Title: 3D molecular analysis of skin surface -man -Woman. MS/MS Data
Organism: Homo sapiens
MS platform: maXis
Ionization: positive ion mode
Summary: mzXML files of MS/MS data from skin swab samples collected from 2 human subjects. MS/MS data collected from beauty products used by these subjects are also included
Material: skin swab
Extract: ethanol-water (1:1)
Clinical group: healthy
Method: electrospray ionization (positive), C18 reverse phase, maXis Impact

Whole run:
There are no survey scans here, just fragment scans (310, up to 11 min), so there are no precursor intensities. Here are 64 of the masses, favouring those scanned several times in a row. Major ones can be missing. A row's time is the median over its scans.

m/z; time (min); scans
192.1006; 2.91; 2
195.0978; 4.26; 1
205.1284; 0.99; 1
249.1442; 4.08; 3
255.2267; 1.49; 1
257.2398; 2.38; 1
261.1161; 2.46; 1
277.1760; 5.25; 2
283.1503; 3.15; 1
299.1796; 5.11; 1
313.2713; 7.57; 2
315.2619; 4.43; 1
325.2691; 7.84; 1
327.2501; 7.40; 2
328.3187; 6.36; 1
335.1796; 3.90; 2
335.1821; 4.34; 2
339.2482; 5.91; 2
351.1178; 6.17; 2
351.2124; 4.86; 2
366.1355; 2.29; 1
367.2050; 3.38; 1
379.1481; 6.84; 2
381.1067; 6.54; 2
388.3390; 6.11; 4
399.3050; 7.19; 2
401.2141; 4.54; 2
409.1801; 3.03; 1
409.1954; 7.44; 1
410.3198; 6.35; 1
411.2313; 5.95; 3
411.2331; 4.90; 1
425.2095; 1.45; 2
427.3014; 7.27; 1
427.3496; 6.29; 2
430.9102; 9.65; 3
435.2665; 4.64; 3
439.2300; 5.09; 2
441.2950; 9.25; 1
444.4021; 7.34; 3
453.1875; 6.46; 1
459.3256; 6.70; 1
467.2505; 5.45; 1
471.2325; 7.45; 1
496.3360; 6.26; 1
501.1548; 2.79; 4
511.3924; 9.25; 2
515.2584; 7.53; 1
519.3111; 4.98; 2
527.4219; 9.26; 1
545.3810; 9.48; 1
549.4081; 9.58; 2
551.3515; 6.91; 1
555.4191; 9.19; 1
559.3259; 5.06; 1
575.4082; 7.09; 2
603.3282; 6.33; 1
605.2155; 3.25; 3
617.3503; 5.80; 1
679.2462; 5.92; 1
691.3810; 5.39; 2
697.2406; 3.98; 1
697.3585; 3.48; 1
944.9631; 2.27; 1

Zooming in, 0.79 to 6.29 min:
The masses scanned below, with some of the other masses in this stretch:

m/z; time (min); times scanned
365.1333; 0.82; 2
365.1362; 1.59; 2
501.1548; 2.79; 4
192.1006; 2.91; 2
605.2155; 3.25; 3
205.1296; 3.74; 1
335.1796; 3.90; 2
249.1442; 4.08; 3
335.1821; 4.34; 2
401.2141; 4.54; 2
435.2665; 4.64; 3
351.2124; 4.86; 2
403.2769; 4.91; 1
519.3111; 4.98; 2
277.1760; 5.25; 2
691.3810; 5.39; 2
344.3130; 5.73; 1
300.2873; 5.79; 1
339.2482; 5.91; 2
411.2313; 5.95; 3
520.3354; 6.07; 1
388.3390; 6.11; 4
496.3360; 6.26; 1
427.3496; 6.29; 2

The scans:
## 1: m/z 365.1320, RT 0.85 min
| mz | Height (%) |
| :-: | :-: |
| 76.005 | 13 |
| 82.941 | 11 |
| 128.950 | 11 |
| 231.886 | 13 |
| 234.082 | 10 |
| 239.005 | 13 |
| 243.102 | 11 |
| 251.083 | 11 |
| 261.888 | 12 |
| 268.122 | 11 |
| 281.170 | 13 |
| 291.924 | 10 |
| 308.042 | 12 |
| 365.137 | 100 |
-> Composition C20H22NaO5+; not identified further. This ion alone may not settle the call.

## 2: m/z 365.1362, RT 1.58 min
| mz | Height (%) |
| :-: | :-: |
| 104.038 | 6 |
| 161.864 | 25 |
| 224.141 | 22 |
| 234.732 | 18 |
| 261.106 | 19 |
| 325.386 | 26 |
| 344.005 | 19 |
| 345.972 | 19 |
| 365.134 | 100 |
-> Tentative composition C20H22NaO5+. This ion alone may not settle the call.

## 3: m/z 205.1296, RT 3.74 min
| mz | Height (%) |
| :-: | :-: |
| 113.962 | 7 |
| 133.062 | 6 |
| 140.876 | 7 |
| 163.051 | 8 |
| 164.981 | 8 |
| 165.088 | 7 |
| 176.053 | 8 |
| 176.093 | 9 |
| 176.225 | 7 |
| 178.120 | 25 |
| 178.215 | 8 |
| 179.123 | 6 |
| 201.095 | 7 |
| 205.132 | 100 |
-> Tentative composition C10H18N2NaO+. This ion alone may not settle the call.

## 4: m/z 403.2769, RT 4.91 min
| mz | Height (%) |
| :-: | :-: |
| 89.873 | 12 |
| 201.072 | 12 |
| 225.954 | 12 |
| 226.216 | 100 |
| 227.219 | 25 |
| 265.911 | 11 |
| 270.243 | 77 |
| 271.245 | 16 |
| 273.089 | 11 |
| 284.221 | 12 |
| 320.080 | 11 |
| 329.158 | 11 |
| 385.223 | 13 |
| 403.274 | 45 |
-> Tentative composition C20H39N2O6+. (p = 0.58).
Annotated peaks: 284.221 = C16H30NO3+ loss of C4H9NO3; 270.243 = C16H32NO2+ loss of C4H7NO4; 226.216 = C14H28NO+ loss of C6H11NO5
Possible structures for C20H38N2O6 [M+H]+ (probability): 38% CCCCCCCCCCCC(=O)NCCN(CCOCC(=O)O)CC(=O)O; 5% CCCCCCCCCCCC(=O)N(CCO)CCN(CC(=O)O)CC(=O)O; 57% other

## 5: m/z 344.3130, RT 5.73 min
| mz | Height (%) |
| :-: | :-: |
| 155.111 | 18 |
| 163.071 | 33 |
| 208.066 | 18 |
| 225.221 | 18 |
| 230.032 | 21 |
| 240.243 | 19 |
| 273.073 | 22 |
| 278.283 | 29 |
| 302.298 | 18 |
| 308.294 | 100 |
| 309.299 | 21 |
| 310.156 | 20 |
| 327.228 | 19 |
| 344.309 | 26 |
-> Tentative composition C20H42NO3+. Much of the strong signal is not assigned to this ion.

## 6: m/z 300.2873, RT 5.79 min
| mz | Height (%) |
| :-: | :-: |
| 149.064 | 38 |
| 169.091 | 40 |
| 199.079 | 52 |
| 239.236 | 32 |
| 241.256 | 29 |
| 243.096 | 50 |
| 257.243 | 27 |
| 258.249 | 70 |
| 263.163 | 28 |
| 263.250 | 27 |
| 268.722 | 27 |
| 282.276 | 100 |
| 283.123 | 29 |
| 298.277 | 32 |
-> Tentative composition C18H38NO2+. A better scan would help confirm this. Much of the strong signal is not assigned to this ion.

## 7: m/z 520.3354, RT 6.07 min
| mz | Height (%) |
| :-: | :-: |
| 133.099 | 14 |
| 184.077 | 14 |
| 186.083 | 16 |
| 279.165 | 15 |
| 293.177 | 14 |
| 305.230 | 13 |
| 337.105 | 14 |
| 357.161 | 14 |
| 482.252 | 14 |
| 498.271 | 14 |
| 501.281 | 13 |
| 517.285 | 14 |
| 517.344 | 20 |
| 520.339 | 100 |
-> Tentative composition C26H51NO7P+. A better scan would help confirm this.

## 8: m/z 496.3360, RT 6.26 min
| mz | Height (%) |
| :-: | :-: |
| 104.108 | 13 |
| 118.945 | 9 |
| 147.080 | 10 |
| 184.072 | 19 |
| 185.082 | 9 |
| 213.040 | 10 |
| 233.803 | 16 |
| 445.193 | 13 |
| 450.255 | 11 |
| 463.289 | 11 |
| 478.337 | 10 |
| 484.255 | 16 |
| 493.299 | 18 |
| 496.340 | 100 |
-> Tentative composition C24H51NO7P+.

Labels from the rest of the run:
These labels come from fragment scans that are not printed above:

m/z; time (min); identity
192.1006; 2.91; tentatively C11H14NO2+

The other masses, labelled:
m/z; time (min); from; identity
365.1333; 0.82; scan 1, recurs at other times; probably C20H22NaO5+ (perhaps background, or a peak's tail)
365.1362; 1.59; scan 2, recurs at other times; tentatively C20H22NaO5+ (perhaps background, or a peak's tail)
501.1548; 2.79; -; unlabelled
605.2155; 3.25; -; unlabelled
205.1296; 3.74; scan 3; tentatively C10H18N2NaO+
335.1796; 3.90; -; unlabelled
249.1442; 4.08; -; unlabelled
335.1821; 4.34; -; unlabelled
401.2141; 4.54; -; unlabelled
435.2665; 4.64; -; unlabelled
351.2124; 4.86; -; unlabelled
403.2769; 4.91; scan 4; tentatively C20H39N2O6+
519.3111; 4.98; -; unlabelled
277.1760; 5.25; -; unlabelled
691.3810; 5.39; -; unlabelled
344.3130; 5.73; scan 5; tentatively C20H42NO3+ (the spectrum may be mixed)
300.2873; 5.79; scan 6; tentatively C18H38NO2+ (the spectrum may be mixed)
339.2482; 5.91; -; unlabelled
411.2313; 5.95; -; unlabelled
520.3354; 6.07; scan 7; tentatively C26H51NO7P+
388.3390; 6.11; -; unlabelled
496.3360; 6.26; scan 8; tentatively C24H51NO7P+
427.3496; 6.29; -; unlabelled